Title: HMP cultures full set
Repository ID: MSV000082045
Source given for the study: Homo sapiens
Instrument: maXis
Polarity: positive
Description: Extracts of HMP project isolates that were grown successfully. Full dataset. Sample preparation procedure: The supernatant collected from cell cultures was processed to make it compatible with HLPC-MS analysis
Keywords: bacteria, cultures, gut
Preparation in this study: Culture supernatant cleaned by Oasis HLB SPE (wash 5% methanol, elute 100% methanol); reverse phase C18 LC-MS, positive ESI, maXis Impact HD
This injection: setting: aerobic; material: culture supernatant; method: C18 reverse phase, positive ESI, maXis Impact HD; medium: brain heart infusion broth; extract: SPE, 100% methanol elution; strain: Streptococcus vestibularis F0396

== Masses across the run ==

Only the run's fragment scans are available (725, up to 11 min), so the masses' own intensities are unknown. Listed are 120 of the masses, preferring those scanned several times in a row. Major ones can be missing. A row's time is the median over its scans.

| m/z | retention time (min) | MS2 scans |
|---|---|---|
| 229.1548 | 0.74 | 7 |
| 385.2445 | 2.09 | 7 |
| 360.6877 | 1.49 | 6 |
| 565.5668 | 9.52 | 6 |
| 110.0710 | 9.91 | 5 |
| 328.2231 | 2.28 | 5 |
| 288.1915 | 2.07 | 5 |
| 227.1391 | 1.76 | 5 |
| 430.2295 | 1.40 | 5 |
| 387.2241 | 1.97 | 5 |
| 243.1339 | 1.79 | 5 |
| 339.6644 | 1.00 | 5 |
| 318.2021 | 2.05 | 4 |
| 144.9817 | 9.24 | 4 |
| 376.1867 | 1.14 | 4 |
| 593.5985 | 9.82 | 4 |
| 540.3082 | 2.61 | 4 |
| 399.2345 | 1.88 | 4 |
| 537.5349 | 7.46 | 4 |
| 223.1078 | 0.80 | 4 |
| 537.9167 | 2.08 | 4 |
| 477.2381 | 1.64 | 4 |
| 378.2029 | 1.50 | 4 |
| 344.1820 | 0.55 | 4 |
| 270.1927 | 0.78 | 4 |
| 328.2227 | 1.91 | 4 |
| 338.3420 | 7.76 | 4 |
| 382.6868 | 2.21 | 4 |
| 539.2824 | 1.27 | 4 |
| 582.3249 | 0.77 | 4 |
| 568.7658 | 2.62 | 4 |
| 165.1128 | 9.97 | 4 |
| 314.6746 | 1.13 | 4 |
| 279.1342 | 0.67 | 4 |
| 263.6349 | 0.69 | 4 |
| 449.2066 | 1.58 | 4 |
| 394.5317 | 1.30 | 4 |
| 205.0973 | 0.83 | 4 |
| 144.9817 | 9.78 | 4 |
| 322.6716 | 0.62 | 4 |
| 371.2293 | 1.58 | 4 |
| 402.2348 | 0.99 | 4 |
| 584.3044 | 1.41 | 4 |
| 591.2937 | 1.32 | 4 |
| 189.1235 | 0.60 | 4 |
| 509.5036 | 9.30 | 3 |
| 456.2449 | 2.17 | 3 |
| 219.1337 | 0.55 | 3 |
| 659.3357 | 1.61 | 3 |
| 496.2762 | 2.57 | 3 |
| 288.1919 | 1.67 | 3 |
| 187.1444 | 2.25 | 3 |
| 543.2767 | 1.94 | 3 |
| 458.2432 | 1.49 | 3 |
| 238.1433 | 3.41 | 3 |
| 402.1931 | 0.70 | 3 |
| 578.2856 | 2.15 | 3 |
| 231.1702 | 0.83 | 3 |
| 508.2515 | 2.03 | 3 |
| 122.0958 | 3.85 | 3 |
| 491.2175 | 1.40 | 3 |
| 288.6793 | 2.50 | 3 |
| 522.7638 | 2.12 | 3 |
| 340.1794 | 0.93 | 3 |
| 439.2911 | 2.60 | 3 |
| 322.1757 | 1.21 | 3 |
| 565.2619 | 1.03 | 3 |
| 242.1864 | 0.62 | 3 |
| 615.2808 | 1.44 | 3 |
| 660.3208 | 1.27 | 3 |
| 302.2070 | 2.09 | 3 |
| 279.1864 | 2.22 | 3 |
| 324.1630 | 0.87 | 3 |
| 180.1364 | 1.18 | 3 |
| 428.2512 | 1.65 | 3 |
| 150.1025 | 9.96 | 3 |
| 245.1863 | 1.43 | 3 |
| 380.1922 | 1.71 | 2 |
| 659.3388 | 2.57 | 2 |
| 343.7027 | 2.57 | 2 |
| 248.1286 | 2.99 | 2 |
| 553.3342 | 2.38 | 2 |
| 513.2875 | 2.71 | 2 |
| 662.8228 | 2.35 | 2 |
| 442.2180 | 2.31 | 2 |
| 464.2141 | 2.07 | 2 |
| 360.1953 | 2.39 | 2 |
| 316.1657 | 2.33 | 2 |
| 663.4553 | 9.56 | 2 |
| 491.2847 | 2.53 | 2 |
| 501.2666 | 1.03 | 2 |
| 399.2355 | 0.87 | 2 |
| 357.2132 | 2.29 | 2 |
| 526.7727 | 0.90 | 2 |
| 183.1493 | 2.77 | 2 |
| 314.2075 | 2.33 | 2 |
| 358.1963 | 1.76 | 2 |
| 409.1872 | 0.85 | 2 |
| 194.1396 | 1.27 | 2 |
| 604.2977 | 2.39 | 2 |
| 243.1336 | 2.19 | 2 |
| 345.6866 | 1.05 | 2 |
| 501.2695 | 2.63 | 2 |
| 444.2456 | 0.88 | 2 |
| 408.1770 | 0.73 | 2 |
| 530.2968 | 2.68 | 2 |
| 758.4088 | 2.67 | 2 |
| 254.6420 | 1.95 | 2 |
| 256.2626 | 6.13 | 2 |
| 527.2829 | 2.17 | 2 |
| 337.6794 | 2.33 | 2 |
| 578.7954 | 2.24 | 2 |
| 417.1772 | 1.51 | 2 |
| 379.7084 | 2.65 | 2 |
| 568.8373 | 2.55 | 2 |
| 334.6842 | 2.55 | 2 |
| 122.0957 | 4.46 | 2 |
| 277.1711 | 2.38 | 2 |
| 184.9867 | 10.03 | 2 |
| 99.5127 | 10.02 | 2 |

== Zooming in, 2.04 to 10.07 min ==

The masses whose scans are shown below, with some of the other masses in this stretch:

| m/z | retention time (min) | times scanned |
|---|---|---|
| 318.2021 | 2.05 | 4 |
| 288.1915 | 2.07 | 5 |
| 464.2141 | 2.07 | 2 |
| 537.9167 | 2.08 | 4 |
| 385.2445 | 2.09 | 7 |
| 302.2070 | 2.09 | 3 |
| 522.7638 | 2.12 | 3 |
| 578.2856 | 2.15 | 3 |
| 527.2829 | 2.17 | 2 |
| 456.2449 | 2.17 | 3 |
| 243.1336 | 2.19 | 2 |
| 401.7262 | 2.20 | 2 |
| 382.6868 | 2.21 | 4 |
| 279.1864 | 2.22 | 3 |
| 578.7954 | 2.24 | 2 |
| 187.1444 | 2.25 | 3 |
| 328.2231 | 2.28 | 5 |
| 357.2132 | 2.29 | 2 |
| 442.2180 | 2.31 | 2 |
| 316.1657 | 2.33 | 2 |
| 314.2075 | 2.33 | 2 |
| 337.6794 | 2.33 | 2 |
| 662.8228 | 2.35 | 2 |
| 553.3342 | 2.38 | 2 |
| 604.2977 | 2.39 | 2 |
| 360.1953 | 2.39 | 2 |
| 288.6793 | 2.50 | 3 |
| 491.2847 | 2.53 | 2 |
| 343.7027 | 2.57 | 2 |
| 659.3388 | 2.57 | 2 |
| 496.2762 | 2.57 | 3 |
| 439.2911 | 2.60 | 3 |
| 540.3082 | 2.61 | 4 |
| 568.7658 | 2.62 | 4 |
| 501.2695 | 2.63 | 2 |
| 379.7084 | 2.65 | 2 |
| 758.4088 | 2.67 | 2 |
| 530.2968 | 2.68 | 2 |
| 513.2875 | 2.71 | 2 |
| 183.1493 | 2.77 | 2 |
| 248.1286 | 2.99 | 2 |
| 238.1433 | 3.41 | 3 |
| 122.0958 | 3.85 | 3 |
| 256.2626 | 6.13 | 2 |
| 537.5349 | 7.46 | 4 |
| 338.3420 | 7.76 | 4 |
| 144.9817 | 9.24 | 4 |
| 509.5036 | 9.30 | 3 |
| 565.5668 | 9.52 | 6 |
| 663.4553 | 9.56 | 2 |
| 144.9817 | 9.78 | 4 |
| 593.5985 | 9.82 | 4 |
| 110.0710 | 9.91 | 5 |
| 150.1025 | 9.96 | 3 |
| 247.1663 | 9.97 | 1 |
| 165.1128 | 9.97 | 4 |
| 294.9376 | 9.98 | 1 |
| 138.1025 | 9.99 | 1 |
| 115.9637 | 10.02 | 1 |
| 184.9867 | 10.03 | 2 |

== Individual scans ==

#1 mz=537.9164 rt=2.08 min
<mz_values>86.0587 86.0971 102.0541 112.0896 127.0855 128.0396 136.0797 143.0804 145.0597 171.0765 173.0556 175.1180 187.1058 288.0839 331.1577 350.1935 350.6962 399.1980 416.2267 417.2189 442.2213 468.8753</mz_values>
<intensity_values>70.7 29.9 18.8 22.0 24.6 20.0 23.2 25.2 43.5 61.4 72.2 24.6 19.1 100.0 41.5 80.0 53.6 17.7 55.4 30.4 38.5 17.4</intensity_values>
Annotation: By mass alone: 145.0597 C5H9N2O3+, 102.0541 C4H8NO2+, 86.0971 C5H12N+, 86.0587 C4H8NO+. Often a marker: 86.0971 (leucine or isoleucine immonium); isomers are possible.

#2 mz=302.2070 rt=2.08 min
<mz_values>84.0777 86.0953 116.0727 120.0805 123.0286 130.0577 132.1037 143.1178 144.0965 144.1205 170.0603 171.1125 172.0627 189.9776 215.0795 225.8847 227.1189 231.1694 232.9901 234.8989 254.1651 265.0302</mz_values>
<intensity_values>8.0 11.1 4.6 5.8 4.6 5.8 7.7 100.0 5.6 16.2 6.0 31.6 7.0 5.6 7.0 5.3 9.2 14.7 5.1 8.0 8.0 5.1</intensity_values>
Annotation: Ion C14H28N3O4+, likely [M+H]+ of C14H27N3O4; structure open. Likely class: Carboxylic acids and derivatives.
Peak assignments:
- 86.0953 = C5H12N+
- 120.0805 = C8H10N+
- 143.1178 = C7H15N2O+
- 171.1125 = C8H15N2O2+
- 231.1694 = C11H23N2O3+
Ranked candidates for C14H27N3O4 [M+H]+:
- Gly-Ile-Leu, CCC(C)C(NC(=O)CN)C(=O)NC(CC(C)C)C(=O)O 0.10
- Gly-Leu-Leu, CC(C)CC(NC(=O)C(CC(C)C)NC(=O)CN)C(=O)O 0.10
- Gly-Ile-Ile, CCC(C)C(NC(=O)C(NC(=O)CN)C(C)CC)C(=O)O 0.09
- Gly-Leu-Ile, CCC(C)C(NC(=O)C(CC(C)C)NC(=O)CN)C(=O)O 0.08
- Ala-Val-Leu, CC(C)CC(NC(=O)C(NC(=O)C(C)N)C(C)C)C(=O)O 0.06
- none of these 0.57

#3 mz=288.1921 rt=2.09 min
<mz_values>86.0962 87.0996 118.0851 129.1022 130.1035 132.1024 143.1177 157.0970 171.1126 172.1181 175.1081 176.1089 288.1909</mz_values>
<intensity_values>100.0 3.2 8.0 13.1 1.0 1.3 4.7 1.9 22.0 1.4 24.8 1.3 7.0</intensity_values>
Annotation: Tentatively Ile-Gly-Val, CCC(C)C(N)C(=O)NCC(=O)NC(C(=O)O)C(C)C or a related isomer (C13H25N3O4, [M+H]+). Likely class: Polypeptides.
Peak assignments:
- 86.0962 = C5H12N+
- 118.0851 = C5H12NO2+
- 129.1022 = C6H13N2O+
- 143.1177 = C7H15N2O+
- 171.1126 = C8H15N2O2+
- 175.1081 = C7H15N2O3+
- 288.1909 = C13H26N3O4+ (precursor)

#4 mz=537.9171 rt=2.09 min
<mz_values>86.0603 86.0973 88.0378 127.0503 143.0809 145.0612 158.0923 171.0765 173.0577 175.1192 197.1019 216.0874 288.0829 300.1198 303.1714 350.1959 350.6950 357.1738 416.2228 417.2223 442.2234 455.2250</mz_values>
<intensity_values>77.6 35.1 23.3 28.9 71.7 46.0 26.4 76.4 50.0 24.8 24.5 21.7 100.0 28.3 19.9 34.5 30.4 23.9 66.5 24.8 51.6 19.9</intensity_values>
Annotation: By mass alone: 88.0378 C3H6NO2+, 86.0973 C5H12N+, 86.0603 C4H8NO+. Often a marker: 86.0973 (leucine or isoleucine immonium); isomers are possible.

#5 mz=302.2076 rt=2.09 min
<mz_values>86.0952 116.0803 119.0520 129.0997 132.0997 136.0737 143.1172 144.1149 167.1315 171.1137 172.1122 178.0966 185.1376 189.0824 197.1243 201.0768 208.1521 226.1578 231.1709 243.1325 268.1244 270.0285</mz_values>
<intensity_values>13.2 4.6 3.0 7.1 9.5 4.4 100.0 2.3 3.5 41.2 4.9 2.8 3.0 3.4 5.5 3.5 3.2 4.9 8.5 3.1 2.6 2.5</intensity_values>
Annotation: Ion C14H28N3O4+, likely [M+H]+ of C14H27N3O4; structure open. This scan alone may not settle the call.
Peak assignments:
- 86.0952 = C5H12N+
- 116.0803 = C4H10N3O+
- 143.1172 = C7H15N2O+
- 172.1122 = C12H14N+
- 231.1709 = C11H23N2O3+
Ranked candidates for C14H27N3O4 [M+H]+:
- Gly-Ile-Leu, CCC(C)C(NC(=O)CN)C(=O)NC(CC(C)C)C(=O)O 0.08
- Gly-Leu-Leu, CC(C)CC(NC(=O)C(CC(C)C)NC(=O)CN)C(=O)O 0.08
- Gly-Ile-Ile, CCC(C)C(NC(=O)C(NC(=O)CN)C(C)CC)C(=O)O 0.07
- Gly-Leu-Ile, CCC(C)C(NC(=O)C(CC(C)C)NC(=O)CN)C(=O)O 0.06
- Ala-Val-Leu, CC(C)CC(NC(=O)C(NC(=O)C(C)N)C(C)C)C(=O)O 0.05
- none of these 0.66

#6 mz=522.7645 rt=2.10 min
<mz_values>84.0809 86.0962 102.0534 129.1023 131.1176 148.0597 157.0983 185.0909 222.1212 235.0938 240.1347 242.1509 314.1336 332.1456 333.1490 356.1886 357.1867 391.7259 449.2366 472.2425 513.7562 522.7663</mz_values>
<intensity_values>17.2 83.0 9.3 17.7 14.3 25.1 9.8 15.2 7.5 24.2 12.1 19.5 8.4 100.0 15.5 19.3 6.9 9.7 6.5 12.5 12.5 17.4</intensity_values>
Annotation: By mass alone: 86.0962 C5H12N+, 84.0809 C5H10N+. Often a marker: 86.0962 (leucine or isoleucine immonium), 84.0809 (lysine or pipecolate immonium); isomers are possible.

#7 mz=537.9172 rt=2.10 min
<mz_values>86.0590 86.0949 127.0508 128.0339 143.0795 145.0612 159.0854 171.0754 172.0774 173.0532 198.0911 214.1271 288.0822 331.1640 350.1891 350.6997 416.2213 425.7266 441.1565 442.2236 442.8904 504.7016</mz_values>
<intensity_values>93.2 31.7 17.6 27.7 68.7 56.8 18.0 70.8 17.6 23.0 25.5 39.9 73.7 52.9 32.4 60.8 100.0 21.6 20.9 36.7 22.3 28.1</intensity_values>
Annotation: By mass alone: 128.0339 C5H6NO3+, 86.0590 C4H8NO+.

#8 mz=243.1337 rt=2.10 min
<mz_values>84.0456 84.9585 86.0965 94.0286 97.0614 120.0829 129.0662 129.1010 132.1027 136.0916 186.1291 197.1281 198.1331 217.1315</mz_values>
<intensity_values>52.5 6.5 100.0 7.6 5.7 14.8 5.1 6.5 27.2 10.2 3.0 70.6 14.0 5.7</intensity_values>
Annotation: Ion C11H19N2O4+, likely [M+H]+ of C11H18N2O4; structure open. Likely class: Carboxylic acids and derivatives.
Peak assignments:
- 86.0965 = C5H12N+
- 94.0286 = C5H4NO+
- 129.0662 = C5H9N2O2+
- 129.1010 = C6H13N2O+
- 132.1027 = C6H14NO2+
- 197.1281 = C10H17N2O2+
Ranked candidates for C11H18N2O4 [M+H]+:
- 3-(5-butan-2-yl-3,6-dioxopiperazin-2-yl)propanoic acid, CCC(C)C1NC(=O)C(CCC(=O)O)NC1=O 0.07
- PyroglutamylIsoleucine, CCC(C)C(NC(=O)C1CCC(=O)N1)C(=O)O 0.06
- Pyroglutamylleucine, CC(C)CC(NC(=O)C1CCC(=O)N1)C(=O)O 0.05
- none of these 0.82

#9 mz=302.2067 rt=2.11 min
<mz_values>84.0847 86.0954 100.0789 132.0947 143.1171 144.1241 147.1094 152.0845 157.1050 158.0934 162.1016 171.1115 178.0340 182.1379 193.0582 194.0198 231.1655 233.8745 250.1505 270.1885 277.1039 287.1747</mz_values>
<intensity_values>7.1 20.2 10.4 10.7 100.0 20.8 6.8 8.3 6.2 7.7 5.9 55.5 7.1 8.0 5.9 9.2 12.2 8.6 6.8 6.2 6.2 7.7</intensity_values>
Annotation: Tentative composition C14H28N3O4+. Likely class: Carboxylic acids and derivatives.
Peak assignments:
- 86.0954 = C5H12N+
- 143.1171 = C7H15N2O+
- 162.1016 = C9H12N3+
- 171.1115 = C8H15N2O2+
Ranked candidates for C14H27N3O4 [M+H]+:
- Gly-Ile-Leu, CCC(C)C(NC(=O)CN)C(=O)NC(CC(C)C)C(=O)O 0.09
- Val-Ala-Ile, CCC(C)C(NC(=O)C(C)NC(=O)C(N)C(C)C)C(=O)O 0.09
- Gly-Ile-Ile, CCC(C)C(NC(=O)C(NC(=O)CN)C(C)CC)C(=O)O 0.08
- Ala-Val-Leu, CC(C)CC(NC(=O)C(NC(=O)C(C)N)C(C)C)C(=O)O 0.07
- Gly-Leu-Ile, CCC(C)C(NC(=O)C(CC(C)C)NC(=O)CN)C(=O)O 0.07
- none of these 0.60

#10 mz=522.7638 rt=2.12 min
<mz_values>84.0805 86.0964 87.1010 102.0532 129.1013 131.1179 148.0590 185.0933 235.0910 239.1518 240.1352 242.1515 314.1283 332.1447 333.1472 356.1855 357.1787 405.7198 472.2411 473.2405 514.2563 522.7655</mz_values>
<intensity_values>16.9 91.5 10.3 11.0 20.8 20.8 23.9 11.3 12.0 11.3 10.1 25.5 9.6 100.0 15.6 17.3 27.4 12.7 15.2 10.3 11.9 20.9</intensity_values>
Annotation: By mass alone: 86.0964 C5H12N+, 84.0805 C5H10N+. Often a marker: 86.0964 (leucine or isoleucine immonium), 84.0805 (lysine or pipecolate immonium); isomers are possible.

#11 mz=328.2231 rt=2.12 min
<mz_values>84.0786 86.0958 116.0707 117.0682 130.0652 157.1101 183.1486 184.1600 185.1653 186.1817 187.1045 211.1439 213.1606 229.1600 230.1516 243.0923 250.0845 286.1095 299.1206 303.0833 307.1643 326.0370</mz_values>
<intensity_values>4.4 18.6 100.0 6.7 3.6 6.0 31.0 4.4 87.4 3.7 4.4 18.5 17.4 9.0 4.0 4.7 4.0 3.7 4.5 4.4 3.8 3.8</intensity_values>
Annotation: Ion C16H30N3O4+, likely [M+H]+ of C16H29N3O4; structure open. Likely class: Carboxylic acids and derivatives.
Peak assignments:
- 86.0958 = C5H12N+
- 116.0707 = C5H10NO2+
- 183.1486 = C10H19N2O+
- 185.1653 = C10H21N2O+
- 211.1439 = C11H19N2O2+
- 213.1606 = C11H21N2O2+
Ranked candidates for C16H29N3O4 [M+H]+:
- Val-Leu-Pro, CC(C)CC(NC(=O)C(N)C(C)C)C(=O)N1CCCC1C(=O)O 0.29
- Val-Ile-Pro, CCC(C)C(NC(=O)C(N)C(C)C)C(=O)N1CCCC1C(=O)O 0.15
- Ile-Val-Pro, CCC(C)C(N)C(=O)NC(C(=O)N1CCCC1C(=O)O)C(C)C 0.03
- Leu-Val-Pro, CC(C)CC(N)C(=O)NC(C(=O)N1CCCC1C(=O)O)C(C)C 0.03
- none of these 0.50

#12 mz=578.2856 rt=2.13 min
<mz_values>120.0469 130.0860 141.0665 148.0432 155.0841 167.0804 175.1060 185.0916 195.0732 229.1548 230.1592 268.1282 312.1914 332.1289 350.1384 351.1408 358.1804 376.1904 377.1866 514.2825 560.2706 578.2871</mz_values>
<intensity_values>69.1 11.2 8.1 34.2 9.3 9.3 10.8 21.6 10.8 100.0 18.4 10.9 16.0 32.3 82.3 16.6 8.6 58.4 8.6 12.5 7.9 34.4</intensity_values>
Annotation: Ion C24H44N5O9S+, likely [M+H]+ of C24H43N5O9S; structure open.
Peak assignments:
- 120.0469 = C4H10NOS+
- 130.0860 = C6H12NO2+
- 141.0665 = C6H9N2O2+
- 148.0432 = C5H10NO2S+
- 155.0841 = C12H11+
- 167.0804 = C8H11N2O2+
- 185.0916 = C8H13N2O3+
- 229.1548 = C11H21N2O3+
- 268.1282 = C12H18N3O4+
- 312.1914 = C15H26N3O4+
- 350.1384 = C13H24N3O6S+
- 377.1866 = C15H29N4O5S+
- 514.2825 = C23H40N5O8+
- 560.2706 = C24H42N5O8S+
- 578.2871 = C24H44N5O9S+ (precursor)

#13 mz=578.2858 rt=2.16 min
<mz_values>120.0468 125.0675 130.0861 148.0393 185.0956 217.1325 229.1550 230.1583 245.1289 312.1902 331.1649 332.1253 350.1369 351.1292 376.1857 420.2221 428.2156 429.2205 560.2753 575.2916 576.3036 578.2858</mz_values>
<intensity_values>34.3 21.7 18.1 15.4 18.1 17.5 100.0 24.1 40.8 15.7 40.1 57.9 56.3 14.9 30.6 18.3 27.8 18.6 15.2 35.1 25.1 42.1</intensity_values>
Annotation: Ion C24H44N5O9S+, likely [M+H]+ of C24H43N5O9S; structure open. This scan alone may not settle the call.
Peak assignments:
- 120.0468 = C4H10NOS+
- 130.0861 = C6H12NO2+
- 148.0393 = C8H6NO2+
- 185.0956 = C13H13O+
- 217.1325 = C13H17N2O+
- 229.1550 = C11H21N2O3+
- 245.1289 = C14H17N2O2+
- 312.1902 = C15H26N3O4+
- 331.1649 = C10H27N4O6S+
- 332.1253 = C13H22N3O5S+
- 350.1369 = C13H24N3O6S+
- 376.1857 = C11H30N5O7S+
- 429.2205 = C20H33N2O8+
- 560.2753 = C24H42N5O8S+
- 578.2858 = C24H44N5O9S+ (precursor)

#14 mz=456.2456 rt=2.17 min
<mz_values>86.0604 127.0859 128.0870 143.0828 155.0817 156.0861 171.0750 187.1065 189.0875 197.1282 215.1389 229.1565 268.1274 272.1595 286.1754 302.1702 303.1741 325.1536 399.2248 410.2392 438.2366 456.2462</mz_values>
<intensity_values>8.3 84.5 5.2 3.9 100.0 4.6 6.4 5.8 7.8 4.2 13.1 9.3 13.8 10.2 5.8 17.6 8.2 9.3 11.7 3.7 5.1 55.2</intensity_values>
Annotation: Ion C20H34N5O7+, likely [M+H]+ of C20H33N5O7; structure open.
Peak assignments:
- 86.0604 = C4H8NO+
- 127.0859 = C6H11N2O+
- 155.0817 = C7H11N2O2+
- 171.0750 = C7H11N2O3+
- 187.1065 = C8H15N2O3+
- 189.0875 = C7H13N2O4+
- 197.1282 = C10H17N2O2+
- 215.1389 = C10H19N2O3+
- 268.1274 = C12H18N3O4+
- 272.1595 = C12H22N3O4+
- 286.1754 = C13H24N3O4+
- 302.1702 = C13H24N3O5+
- 325.1536 = C19H21N2O3+
- 399.2248 = C18H31N4O6+
- 438.2366 = C20H32N5O6+
- 456.2462 = C20H34N5O7+ (precursor)

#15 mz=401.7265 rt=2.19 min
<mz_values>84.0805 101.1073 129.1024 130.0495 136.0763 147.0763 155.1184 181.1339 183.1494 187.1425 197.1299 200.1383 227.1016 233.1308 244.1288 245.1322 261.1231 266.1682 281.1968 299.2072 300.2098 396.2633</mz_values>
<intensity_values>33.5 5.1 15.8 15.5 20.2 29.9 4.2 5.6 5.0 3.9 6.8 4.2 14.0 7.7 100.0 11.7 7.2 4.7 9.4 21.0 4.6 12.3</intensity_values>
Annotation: By mass alone: 136.0763 C8H10NO+, 130.0495 C5H8NO3+, 129.1024 C6H13N2O+, 101.1073 C5H13N2+, 84.0805 C5H10N+. Often a marker: 136.0763 (tyrosine immonium), 84.0805 (lysine or pipecolate immonium); isomers are possible.

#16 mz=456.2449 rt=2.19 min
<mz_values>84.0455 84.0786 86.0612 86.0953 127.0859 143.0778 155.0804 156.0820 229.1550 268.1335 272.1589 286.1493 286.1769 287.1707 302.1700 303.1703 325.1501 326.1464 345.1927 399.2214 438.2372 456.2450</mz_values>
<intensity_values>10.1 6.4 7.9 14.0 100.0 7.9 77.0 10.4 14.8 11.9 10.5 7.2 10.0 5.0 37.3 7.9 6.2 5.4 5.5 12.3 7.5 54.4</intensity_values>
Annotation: Ion C20H34N5O7+, likely [M+H]+ of C20H33N5O7; structure open.
Peak assignments:
- 86.0953 = C5H12N+
- 127.0859 = C6H11N2O+
- 155.0804 = C7H11N2O2+
- 229.1550 = C11H21N2O3+
- 268.1335 = C17H18NO2+
- 272.1589 = C12H22N3O4+
- 286.1493 = C11H20N5O4+
- 287.1707 = C12H23N4O4+
- 302.1700 = C13H24N3O5+
- 303.1703 = C17H23N2O3+
- 325.1501 = C14H21N4O5+
- 345.1927 = C18H25N4O3+
- 399.2214 = C18H31N4O6+
- 456.2450 = C20H34N5O7+ (precursor)

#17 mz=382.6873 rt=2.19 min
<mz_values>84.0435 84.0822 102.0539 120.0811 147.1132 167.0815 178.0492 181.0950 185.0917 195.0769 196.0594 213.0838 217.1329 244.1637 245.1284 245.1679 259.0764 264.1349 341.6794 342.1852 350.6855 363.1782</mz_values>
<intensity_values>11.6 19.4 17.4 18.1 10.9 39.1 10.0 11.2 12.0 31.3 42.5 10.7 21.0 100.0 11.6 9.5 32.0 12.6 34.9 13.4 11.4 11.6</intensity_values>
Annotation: By mass alone: 120.0811 C8H10N+, 102.0539 C4H8NO2+. Often a marker: 120.0811 (phenylalanine immonium); isomers are possible.

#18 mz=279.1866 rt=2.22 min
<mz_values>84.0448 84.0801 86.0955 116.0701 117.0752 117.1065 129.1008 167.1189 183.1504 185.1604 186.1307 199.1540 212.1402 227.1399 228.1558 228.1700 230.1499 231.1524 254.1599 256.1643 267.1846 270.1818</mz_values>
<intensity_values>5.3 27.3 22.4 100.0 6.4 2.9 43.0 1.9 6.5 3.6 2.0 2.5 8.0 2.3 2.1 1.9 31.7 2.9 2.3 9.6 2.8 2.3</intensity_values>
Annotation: Tentative composition C19H23N2+. This scan alone may not settle the call. Much of the strong signal is not assigned to this ion.

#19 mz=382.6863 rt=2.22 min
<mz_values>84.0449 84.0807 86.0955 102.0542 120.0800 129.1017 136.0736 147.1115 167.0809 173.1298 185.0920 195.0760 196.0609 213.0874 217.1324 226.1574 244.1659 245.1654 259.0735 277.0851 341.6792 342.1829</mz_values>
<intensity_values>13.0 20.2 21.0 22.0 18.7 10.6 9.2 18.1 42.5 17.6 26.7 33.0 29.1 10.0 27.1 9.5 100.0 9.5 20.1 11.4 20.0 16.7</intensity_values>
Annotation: By mass alone: 147.1115 C6H15N2O2+, 120.0800 C8H10N+, 102.0542 C4H8NO2+, 86.0955 C5H12N+, 84.0807 C5H10N+, 84.0449 C4H6NO+. Often a marker: 120.0800 (phenylalanine immonium), 86.0955 (leucine or isoleucine immonium), 84.0807 (lysine or pipecolate immonium); isomers are possible.

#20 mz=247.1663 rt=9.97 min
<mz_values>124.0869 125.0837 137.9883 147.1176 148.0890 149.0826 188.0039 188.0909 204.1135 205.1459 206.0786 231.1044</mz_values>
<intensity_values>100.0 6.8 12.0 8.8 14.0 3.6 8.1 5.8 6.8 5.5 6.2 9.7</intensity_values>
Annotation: Tentative composition C12H19N6+. This scan alone may not settle the call.
Peak assignments:
- 124.0869 = C6H10N3+

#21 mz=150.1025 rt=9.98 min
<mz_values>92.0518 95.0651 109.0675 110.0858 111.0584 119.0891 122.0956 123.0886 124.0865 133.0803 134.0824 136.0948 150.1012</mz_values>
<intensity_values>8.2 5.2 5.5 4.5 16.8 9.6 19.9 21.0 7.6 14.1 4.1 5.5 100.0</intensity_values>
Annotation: Tentative composition C8H12N3+.

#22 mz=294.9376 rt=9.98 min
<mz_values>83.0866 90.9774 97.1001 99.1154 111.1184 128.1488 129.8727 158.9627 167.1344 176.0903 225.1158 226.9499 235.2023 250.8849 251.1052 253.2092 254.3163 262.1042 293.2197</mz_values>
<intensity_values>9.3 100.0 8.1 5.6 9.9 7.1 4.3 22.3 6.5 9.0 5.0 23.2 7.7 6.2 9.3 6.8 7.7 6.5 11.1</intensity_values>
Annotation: Not annotated.

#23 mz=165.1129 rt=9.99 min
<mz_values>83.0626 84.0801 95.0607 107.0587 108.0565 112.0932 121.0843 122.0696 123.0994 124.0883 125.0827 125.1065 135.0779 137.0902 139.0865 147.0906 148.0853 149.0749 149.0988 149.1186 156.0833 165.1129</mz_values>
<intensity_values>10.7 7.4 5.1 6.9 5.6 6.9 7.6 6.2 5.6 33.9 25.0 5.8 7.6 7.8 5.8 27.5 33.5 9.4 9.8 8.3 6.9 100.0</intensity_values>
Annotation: Ion formula C8H13N4+; adduct and structure open.

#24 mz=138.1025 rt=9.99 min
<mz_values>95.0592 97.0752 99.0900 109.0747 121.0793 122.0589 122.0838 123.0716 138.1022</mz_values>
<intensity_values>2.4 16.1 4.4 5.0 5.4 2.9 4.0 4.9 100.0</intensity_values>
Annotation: Ion formula C7H12N3+; adduct and structure open. This scan alone may not settle the call.
Peak assignments:
- 95.0592 = C5H7N2+
- 97.0752 = C5H9N2+
- 109.0747 = C6H9N2+
- 122.0838 = C7H10N2+•
- 138.1022 = C7H12N3+ (precursor)

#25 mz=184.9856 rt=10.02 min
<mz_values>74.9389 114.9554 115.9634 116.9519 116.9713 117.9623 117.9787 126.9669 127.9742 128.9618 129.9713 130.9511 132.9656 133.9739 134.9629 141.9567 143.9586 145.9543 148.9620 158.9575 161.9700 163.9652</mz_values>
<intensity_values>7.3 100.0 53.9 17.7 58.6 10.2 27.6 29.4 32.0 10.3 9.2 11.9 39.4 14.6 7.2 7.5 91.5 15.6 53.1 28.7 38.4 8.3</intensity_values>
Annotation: Likely inorganic or metal-containing ion.

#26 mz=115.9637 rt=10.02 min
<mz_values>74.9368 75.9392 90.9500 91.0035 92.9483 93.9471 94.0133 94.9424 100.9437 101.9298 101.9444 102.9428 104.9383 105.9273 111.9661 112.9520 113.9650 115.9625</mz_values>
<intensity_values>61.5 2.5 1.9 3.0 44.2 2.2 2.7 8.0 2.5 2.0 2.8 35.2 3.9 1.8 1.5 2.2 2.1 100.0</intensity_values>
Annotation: Likely inorganic or metal-containing ion.

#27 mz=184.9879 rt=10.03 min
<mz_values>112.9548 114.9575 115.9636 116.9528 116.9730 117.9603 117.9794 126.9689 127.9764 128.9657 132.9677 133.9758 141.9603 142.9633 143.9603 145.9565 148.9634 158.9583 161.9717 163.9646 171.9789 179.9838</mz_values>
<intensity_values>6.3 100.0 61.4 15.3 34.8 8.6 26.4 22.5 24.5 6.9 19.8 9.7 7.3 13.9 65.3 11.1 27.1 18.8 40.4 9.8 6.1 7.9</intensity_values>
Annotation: Likely inorganic or metal-containing ion.

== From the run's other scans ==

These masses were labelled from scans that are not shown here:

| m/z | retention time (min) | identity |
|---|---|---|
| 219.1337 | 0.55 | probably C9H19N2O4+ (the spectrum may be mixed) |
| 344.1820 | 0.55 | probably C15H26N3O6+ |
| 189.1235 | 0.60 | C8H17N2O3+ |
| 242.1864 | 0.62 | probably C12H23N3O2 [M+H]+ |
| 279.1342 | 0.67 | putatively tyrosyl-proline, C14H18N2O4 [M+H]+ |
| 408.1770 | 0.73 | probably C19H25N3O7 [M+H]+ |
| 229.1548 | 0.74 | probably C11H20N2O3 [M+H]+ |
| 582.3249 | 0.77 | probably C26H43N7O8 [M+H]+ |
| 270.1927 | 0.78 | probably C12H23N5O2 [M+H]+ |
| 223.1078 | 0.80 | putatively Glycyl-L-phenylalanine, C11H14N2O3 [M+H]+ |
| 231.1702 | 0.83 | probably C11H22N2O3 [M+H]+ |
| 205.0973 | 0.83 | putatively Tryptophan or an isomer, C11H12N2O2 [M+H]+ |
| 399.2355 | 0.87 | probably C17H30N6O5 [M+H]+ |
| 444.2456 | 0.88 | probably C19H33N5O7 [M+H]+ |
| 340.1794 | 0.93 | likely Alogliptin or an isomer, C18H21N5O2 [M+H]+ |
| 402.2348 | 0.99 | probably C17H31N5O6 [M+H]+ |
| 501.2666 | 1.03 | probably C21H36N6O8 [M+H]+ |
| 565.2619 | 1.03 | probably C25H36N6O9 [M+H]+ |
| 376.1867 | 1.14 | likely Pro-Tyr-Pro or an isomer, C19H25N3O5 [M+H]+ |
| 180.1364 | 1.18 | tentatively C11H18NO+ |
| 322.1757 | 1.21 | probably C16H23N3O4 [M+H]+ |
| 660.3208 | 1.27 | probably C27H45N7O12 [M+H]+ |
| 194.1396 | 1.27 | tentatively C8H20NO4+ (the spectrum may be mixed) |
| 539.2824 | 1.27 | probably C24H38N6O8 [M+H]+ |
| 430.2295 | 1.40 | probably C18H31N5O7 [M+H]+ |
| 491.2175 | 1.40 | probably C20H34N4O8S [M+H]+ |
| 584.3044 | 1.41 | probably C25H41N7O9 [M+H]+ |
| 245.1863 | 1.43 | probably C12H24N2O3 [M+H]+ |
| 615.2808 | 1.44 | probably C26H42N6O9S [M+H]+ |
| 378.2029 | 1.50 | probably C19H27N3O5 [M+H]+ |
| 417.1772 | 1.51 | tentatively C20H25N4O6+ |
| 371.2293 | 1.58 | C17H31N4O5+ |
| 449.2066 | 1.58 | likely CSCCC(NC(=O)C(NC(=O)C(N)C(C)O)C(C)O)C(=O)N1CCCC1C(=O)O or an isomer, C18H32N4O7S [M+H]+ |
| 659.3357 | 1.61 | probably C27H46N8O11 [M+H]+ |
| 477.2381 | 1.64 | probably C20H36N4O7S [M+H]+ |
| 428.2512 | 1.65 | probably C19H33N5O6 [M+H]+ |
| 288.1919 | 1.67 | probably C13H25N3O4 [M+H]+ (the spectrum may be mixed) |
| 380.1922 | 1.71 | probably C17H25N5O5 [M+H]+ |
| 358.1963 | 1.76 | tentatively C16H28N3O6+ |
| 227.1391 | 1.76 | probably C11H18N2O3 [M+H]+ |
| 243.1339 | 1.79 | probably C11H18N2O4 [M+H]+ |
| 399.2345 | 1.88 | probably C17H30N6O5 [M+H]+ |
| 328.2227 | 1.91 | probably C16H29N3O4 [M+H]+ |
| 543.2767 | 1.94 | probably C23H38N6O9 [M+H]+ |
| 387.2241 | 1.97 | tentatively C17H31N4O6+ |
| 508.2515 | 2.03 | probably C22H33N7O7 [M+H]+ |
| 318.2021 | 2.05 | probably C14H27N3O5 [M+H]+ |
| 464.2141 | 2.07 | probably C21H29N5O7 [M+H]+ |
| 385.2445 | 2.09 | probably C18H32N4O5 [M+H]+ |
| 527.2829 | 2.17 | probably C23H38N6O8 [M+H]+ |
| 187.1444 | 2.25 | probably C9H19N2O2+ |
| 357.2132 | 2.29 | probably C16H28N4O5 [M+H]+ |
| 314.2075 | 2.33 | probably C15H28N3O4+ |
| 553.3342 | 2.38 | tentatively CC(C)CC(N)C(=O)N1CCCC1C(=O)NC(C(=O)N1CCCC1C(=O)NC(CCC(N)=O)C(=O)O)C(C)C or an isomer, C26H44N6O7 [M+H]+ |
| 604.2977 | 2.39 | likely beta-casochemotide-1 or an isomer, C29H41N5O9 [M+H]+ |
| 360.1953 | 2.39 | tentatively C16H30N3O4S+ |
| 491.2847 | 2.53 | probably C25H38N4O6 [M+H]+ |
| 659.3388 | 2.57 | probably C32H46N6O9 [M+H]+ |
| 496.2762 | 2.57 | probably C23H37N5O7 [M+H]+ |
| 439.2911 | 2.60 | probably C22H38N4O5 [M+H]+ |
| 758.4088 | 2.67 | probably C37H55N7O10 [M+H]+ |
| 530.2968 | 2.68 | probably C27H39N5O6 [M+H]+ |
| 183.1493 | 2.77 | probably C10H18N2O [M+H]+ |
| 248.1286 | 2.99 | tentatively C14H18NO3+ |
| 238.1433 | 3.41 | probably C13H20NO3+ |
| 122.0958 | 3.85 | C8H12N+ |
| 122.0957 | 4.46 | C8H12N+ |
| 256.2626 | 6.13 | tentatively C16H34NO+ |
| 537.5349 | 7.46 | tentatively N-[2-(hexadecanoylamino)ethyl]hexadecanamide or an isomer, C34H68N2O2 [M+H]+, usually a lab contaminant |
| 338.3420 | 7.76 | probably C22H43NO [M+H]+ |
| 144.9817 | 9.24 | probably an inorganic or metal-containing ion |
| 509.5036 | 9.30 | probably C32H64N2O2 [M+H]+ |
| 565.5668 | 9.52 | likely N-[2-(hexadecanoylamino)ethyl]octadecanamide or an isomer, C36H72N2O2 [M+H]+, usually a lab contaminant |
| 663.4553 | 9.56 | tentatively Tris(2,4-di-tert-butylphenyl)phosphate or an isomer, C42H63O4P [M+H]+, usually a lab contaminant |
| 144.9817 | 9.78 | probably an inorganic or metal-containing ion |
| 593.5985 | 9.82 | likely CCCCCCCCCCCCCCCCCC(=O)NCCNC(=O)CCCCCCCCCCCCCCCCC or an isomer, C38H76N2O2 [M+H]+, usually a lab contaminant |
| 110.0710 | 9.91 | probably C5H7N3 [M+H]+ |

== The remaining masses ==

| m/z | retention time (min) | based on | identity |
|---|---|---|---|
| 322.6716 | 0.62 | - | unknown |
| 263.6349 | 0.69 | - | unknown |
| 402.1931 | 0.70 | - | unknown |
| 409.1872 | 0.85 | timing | probably [2M+H]+ of the molecule that gives 205.0973 (putatively Tryptophan or an isomer) |
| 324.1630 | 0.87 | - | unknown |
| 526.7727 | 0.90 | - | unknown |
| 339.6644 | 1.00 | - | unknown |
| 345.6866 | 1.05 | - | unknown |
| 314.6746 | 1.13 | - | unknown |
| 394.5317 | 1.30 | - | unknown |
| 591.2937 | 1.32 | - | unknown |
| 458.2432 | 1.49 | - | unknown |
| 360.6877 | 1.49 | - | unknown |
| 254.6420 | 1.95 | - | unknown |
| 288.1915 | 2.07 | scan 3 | tentatively Ile-Gly-Val or an isomer, C13H25N3O4 [M+H]+ |
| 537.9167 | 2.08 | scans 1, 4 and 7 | unknown |
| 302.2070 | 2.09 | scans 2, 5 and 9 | probably C14H27N3O4 [M+H]+ |
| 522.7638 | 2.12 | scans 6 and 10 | unknown |
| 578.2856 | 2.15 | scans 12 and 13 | probably C24H43N5O9S [M+H]+ |
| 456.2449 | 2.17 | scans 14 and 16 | probably C20H33N5O7 [M+H]+ |
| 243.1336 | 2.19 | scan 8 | probably C11H18N2O4 [M+H]+ |
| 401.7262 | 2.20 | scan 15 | unknown |
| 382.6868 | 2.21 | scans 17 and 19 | unknown |
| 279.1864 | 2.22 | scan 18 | tentatively C19H23N2+ (the spectrum may be mixed) |
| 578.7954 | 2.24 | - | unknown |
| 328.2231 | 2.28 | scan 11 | probably C16H29N3O4 [M+H]+ |
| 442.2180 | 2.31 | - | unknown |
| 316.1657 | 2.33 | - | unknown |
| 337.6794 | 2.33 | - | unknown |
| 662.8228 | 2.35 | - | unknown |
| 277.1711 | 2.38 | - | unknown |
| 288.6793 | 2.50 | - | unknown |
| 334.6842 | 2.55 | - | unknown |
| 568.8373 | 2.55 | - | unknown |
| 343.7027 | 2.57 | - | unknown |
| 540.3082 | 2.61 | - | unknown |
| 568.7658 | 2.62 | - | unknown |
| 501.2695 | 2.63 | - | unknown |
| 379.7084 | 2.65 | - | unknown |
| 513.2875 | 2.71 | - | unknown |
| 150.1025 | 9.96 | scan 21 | tentatively C8H12N3+ |
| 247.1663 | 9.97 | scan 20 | tentatively C12H19N6+ |
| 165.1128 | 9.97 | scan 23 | probably C8H13N4+ |
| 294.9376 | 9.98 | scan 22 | unknown |
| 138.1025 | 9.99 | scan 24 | probably C7H12N3+ |
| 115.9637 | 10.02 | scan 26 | probably an inorganic or metal-containing ion |
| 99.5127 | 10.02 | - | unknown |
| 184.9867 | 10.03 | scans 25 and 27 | probably an inorganic or metal-containing ion |

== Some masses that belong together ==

- At 0.83 min, 2 masses probably come from one molecule, putatively Tryptophan or an isomer (C11H12N2O2): 205.0973 [M+H]+ and 409.1872 [2M+H]+.